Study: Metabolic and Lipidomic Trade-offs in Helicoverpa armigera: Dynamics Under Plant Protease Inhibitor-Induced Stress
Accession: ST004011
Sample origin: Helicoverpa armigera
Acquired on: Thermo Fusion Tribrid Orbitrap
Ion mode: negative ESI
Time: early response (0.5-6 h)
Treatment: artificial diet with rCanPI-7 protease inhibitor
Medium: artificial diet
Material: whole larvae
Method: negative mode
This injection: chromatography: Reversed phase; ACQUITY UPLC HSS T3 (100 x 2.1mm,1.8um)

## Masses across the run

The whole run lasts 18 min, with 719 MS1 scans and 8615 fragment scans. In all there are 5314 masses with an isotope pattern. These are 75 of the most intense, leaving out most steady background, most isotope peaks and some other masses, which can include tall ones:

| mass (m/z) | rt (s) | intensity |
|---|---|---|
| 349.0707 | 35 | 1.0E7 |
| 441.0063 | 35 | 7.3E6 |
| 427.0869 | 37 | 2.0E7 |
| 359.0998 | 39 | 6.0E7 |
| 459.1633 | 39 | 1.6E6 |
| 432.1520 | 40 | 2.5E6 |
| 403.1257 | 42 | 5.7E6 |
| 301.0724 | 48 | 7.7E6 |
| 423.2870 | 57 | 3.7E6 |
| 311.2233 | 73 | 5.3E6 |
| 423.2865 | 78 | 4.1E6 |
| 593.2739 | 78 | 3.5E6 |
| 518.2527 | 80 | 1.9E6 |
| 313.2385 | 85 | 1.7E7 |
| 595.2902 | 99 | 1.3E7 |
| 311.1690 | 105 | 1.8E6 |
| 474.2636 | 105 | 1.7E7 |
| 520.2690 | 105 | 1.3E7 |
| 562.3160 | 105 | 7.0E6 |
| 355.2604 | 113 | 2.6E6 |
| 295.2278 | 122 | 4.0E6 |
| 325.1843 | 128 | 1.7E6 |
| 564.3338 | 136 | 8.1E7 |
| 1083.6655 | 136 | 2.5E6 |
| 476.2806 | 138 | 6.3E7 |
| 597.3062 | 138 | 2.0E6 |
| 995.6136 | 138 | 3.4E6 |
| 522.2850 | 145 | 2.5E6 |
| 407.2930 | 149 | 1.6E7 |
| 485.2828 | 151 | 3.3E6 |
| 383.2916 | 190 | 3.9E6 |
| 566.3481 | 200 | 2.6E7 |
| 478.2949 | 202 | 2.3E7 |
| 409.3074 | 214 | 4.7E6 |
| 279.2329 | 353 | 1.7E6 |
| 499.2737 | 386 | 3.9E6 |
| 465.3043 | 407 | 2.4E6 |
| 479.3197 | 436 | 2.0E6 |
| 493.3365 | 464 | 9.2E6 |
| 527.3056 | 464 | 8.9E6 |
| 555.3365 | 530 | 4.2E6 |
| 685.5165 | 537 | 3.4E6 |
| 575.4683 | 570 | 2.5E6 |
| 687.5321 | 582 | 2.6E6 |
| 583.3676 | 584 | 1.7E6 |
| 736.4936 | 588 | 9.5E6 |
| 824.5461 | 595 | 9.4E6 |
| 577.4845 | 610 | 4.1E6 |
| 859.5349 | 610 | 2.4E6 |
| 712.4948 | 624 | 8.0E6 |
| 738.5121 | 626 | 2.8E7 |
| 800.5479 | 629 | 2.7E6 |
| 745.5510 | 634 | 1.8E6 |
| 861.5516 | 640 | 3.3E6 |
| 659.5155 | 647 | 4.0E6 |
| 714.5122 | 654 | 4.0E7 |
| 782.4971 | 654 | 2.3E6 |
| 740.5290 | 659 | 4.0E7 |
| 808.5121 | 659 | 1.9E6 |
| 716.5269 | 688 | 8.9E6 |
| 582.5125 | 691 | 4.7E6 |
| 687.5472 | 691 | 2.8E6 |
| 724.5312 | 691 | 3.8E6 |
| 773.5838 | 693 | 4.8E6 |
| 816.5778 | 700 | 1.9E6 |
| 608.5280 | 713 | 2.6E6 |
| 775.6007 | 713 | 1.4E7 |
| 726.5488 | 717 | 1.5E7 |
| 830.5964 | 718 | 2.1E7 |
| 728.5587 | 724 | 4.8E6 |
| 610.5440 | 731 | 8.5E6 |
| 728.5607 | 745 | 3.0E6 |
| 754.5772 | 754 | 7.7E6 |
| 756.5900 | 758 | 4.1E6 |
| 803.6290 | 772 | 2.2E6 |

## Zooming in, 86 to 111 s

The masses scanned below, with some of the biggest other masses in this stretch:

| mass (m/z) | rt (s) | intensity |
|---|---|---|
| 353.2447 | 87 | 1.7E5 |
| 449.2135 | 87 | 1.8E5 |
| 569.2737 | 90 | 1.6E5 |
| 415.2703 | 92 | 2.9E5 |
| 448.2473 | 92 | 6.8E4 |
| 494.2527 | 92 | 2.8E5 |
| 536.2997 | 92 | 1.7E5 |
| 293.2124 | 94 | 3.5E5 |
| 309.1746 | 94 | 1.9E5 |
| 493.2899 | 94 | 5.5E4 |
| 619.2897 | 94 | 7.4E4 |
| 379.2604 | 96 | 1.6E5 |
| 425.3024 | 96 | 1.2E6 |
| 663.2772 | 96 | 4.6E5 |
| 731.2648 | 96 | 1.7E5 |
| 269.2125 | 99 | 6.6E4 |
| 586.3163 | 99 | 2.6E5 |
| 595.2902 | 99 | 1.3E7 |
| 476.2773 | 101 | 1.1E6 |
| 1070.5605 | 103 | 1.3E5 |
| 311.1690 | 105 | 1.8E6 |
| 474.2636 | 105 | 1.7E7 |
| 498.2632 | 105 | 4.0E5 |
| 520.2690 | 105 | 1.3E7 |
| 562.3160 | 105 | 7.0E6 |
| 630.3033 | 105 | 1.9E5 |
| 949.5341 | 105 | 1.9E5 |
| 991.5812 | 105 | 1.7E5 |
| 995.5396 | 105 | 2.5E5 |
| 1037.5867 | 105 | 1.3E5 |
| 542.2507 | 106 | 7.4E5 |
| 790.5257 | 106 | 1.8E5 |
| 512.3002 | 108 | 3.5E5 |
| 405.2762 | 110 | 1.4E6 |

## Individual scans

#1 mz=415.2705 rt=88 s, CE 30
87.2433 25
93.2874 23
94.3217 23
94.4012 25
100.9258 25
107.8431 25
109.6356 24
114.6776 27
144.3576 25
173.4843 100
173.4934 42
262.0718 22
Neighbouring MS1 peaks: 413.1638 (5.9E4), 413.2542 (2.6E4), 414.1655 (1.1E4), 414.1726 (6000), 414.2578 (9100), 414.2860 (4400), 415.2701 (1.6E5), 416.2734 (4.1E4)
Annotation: Tentative composition C22H39O7-. Some main peaks are unassigned, so the spectrum may be mixed.

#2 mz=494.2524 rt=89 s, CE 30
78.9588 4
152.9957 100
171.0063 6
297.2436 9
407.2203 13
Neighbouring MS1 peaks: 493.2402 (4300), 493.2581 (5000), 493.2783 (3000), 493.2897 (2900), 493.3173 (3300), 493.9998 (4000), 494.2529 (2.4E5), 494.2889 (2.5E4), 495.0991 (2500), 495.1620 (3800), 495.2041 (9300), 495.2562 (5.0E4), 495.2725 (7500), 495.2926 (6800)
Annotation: Composition C22H41NO9P-; not identified further.
Annotated peaks: m/z 152.9957 C3H6O5P- | m/z 171.0063 C3H8O6P- | m/z 297.2436 C18H33O3- | m/z 407.2203 C19H36O7P- (loss of C3H5NO2)

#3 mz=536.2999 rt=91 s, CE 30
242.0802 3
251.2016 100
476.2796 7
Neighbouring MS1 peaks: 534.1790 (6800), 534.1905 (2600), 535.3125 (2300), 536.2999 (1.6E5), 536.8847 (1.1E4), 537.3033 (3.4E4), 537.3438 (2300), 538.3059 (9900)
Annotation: lysophosphatidylcholine; LPC 16:2; C24H46NO7P; [M+HCOO]-.
Annotated peaks: m/z 251.2016 C16H27O2- | m/z 476.2796 C23H43NO7P- (loss of C2H4O2)

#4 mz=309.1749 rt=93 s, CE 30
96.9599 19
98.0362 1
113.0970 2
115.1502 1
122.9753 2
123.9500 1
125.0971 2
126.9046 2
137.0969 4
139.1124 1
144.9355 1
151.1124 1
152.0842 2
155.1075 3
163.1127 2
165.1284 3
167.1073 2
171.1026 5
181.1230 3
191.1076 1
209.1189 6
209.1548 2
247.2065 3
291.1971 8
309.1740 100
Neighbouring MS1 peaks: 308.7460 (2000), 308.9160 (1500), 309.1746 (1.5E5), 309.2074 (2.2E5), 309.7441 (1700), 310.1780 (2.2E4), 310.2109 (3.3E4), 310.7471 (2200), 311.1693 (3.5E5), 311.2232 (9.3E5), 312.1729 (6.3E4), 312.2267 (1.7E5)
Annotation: Tentatively C12-ae1s (tentative), CCCCCCCCCCCCOCCOS(=O)(=O)O or a related isomer (C14H30O5S, [M-H]-). The call may need more than this one scan. The spectrum may be mixed.
Annotated peaks: m/z 96.9599 HO4S- | m/z 113.0970 C7H13O- | m/z 115.1502 C8H19- | m/z 122.9753 C2H3O4S- | m/z 125.0971 C8H13O- | m/z 137.0969 C9H13O- | m/z 139.1124 C9H15O- | m/z 151.1124 C10H15O- | m/z 155.1075 C9H15O2- | m/z 163.1127 C11H15O- | m/z 165.1284 C11H17O- | m/z 167.1073 C10H15O2- | m/z 171.1026 C9H15O3- | m/z 181.1230 C11H17O2- | m/z 191.1076 C12H15O2- | m/z 209.1189 C12H17O3- | m/z 209.1548 C13H21O2- | m/z 309.1740 C14H29O5S- (precursor)

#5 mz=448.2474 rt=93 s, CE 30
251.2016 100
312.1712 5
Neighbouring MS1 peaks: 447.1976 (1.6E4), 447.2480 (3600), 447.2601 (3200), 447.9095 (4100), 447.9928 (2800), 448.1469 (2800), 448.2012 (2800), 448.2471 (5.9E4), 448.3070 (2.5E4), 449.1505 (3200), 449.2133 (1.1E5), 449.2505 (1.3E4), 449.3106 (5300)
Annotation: Level 3: LPE 16:2 | C21H40NO7P | [M-H]-.
Annotated peaks: m/z 251.2016 C16H27O2-

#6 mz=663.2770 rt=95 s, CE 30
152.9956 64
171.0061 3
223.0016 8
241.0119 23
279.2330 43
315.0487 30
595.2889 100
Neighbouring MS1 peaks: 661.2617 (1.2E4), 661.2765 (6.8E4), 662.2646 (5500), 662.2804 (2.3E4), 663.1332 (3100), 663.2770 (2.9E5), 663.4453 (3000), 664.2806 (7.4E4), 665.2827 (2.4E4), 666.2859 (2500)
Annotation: Composition C30H48O14P-; not identified further. This ion alone may not settle the call.
Annotated peaks: m/z 152.9956 C3H6O5P- | m/z 223.0016 C6H8O7P- | m/z 241.0119 C6H10O8P- | m/z 279.2330 C18H31O2- | m/z 315.0487 C9H16O10P-

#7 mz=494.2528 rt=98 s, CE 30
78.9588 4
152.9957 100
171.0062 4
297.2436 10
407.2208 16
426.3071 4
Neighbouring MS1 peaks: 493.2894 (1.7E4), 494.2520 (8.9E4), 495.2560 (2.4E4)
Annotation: Elutes with scan 5, and together they fit one molecule, C21H40NO7P, as [M-H]- there and [M+HCOO]- here. Going by this scan only: [M-H]- of LPS 16:1, C22H42NO9P.
Annotated peaks: m/z 152.9957 C3H6O5P- | m/z 297.2436 C18H33O3- | m/z 407.2208 C19H36O7P- (loss of C3H5NO2)

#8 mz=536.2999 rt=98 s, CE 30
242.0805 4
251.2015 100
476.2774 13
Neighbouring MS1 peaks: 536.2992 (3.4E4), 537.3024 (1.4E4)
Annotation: lysophosphatidylcholine; LPC 16:2; C24H46NO7P; [M+HCOO]-.
Annotated peaks: m/z 251.2015 C16H27O2- | m/z 476.2774 C23H43NO7P- (loss of C2H4O2)

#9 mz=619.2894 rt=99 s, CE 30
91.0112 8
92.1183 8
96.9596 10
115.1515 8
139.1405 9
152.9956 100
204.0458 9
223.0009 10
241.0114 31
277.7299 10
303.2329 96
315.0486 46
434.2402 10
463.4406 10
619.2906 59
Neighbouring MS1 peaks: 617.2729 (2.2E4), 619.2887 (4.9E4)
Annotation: LPI 20:4, C29H49O12P, [M-H]-; lysophosphatidylinositol by its class-specific fragments. Double-bond position and branching are not determined.
Annotated peaks: m/z 152.9956 C3H6O5P- | m/z 223.0009 C6H8O7P- | m/z 241.0114 C6H10O8P- | m/z 303.2329 C20H31O2- | m/z 315.0486 C9H16O10P- | m/z 619.2906 C29H48O12P- (precursor)

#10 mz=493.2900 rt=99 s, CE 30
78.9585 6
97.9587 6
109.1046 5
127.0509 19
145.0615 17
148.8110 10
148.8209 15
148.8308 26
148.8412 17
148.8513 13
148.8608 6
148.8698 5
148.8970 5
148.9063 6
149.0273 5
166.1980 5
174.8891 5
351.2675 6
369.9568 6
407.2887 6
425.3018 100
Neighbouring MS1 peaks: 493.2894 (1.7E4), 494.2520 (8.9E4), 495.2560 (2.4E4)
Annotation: Likely formula C23H42N2O5 ([M-H+HCOONa]-, ion C24H42N2NaO7-). This ion alone may not settle the call.
Annotated peaks: m/z 127.0509 C5H7N2O2- | m/z 145.0615 C5H9N2O3- | m/z 351.2675 C23H36NaO- | m/z 407.2887 C21H40N2NaO4- (loss of C3H2O3)

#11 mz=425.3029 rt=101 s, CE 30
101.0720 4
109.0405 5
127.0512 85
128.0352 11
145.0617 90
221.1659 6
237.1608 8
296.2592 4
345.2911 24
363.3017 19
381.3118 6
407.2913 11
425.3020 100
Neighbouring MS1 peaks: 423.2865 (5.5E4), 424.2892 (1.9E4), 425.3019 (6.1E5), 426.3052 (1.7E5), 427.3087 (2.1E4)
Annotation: Elutes with scan 10, and the two masses fit one molecule, C23H42N2O5, as [M-H+HCOONa]- there and [M-H]- here. So this ion is probably C23H41N2O5-.
Annotated peaks: m/z 109.0405 C5H5N2O- | m/z 127.0512 C5H7N2O2- | m/z 128.0352 C5H6NO3- | m/z 145.0617 C5H9N2O3- | m/z 221.1659 C13H21N2O- | m/z 237.1608 C13H21N2O2- | m/z 296.2592 C18H34NO2- | m/z 345.2911 C22H37N2O- (loss of CH4O4) | m/z 363.3017 C22H39N2O2- (loss of CH2O3) | m/z 381.3118 C22H41N2O3- (loss of CO2) | m/z 407.2913 C23H39N2O4- (loss of H2O) | m/z 425.3020 C23H41N2O5- (precursor)

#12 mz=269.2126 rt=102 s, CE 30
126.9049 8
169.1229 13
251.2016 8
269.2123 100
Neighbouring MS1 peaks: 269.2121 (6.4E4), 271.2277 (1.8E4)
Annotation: Composition C16H29O3-; not identified further.
Annotated peaks: m/z 169.1229 C10H17O2- | m/z 251.2016 C16H27O2- (loss of H2O) | m/z 269.2123 C16H29O3- (precursor)

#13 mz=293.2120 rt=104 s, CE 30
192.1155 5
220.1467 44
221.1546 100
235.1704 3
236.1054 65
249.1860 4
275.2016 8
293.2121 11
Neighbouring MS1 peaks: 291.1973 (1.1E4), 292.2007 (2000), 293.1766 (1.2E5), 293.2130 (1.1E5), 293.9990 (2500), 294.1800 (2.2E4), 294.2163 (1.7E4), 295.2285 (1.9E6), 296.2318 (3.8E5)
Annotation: Likely formula C18H30O3 ([M-H]-, ion C18H29O3-).
Annotated peaks: m/z 220.1467 C14H20O2-• | m/z 221.1546 C14H21O2- (loss of C4H8O) | m/z 249.1860 C16H25O2- (loss of C2H4O) | m/z 275.2016 C18H27O2- (loss of H2O) | m/z 293.2121 C18H29O3- (precursor)

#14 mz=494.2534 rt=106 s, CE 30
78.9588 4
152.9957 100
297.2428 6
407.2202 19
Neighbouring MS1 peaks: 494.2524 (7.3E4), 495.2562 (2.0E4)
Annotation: This mass peaks at the same time as that of scan 5, and together they fit one molecule, C21H40NO7P, as [M-H]- there and [M+HCOO]- here. The ion is then C22H41NO9P-.
Annotated peaks: m/z 78.9588 O3P- | m/z 152.9957 C3H6O5P- | m/z 297.2428 C18H33O3- | m/z 407.2202 C19H36O7P- (loss of C3H5NO2)

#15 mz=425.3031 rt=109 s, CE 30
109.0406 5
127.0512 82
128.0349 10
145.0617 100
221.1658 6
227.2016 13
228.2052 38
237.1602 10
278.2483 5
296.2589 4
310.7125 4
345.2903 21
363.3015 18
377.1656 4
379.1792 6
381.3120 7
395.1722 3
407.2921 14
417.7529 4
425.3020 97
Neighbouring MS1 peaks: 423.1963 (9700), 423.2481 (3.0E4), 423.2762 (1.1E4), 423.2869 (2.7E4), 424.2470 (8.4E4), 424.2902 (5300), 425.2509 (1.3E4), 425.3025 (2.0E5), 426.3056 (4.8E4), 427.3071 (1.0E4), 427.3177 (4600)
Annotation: Comes out with scan 10, and the two masses fit one molecule, C23H42N2O5, as [M-H+HCOONa]- there and [M-H]- here. That would make the ion C23H41N2O5-.
Possible structures for C23H42N2O5 [M-H]- (probability): CCCCCCCCC1OC1CCCCCCCC(=O)NC(CCC(N)=O)C(=O)O (in silico) (0.06) | something else (0.94)
Annotated peaks: m/z 109.0406 C5H5N2O- | m/z 127.0512 C5H7N2O2- | m/z 128.0349 C5H6NO3- | m/z 145.0617 C5H9N2O3- | m/z 221.1658 C13H21N2O- | m/z 227.2016 C14H27O2- | m/z 237.1602 C13H21N2O2- | m/z 278.2483 C18H32NO- | m/z 345.2903 C22H37N2O- (loss of CH4O4) | m/z 363.3015 C22H39N2O2- (loss of CH2O3) | m/z 381.3120 C22H41N2O3- (loss of CO2) | m/z 407.2921 C23H39N2O4- (loss of H2O) | m/z 425.3020 C23H41N2O5- (precursor)

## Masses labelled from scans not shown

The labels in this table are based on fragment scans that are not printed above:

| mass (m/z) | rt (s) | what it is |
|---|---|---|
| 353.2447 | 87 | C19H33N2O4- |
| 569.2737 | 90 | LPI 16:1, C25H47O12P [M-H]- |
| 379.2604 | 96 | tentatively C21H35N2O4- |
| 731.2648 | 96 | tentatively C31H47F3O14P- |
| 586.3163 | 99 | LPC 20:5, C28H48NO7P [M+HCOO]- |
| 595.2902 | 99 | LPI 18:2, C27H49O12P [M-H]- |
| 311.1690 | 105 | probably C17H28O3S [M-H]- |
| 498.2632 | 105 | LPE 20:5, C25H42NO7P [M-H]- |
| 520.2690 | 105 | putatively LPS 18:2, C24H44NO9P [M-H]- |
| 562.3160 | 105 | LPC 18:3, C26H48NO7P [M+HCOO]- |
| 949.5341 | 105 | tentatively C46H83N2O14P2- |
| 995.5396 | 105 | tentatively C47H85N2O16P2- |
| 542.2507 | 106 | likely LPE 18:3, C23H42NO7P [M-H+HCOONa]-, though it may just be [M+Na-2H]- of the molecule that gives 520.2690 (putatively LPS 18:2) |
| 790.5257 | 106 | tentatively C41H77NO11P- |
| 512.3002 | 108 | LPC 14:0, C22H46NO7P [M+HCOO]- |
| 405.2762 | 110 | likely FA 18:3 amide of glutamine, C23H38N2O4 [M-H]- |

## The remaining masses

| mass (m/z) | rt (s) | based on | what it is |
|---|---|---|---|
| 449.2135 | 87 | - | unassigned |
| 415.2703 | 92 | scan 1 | tentatively C22H39O7- (the spectrum may be mixed) |
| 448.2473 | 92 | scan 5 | LPE 16:2, C21H40NO7P [M-H]- |
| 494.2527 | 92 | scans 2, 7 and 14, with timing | LPS 16:1, C22H42NO9P [M-H]-, though it may just be [M+HCOO]- of the molecule that gives 448.2473 (LPE 16:2) |
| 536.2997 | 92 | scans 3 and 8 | LPC 16:2, C24H46NO7P [M+HCOO]- |
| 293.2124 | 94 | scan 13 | probably C18H30O3 [M-H]- |
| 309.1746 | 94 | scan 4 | tentatively C12-ae1s (tentative) or an isomer, C14H30O5S [M-H]- (the spectrum may be mixed), usually a lab contaminant |
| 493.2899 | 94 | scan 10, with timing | probably [M-H+HCOONa]- of the molecule that gives 425.3024 (C23H42N2O5) |
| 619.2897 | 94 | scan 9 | LPI 20:4, C29H49O12P [M-H]- |
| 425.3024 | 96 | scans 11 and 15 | probably C23H42N2O5 [M-H]- |
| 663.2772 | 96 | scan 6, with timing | probably C30H48O14P-, though it may just be [M-H+HCOONa]- of the molecule that gives 595.2902 (LPI 18:2) |
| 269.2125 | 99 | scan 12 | C16H29O3- |
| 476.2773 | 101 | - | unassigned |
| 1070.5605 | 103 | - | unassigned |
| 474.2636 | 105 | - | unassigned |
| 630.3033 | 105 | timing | probably [M+HCOO+HCOONa]- of the molecule that gives 562.3160 (LPC 18:3) |
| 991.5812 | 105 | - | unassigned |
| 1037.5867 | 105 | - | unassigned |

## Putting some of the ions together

- At 96 s, 2 masses probably come from one molecule, C23H42N2O5: 425.3024 [M-H]- and 493.2899 [M-H+HCOONa]-.
- At 105 s, 2 masses probably come from one molecule, LPC 18:3 (C26H48NO7P): 562.3160 [M+HCOO]- and 630.3033 [M+HCOO+HCOONa]-.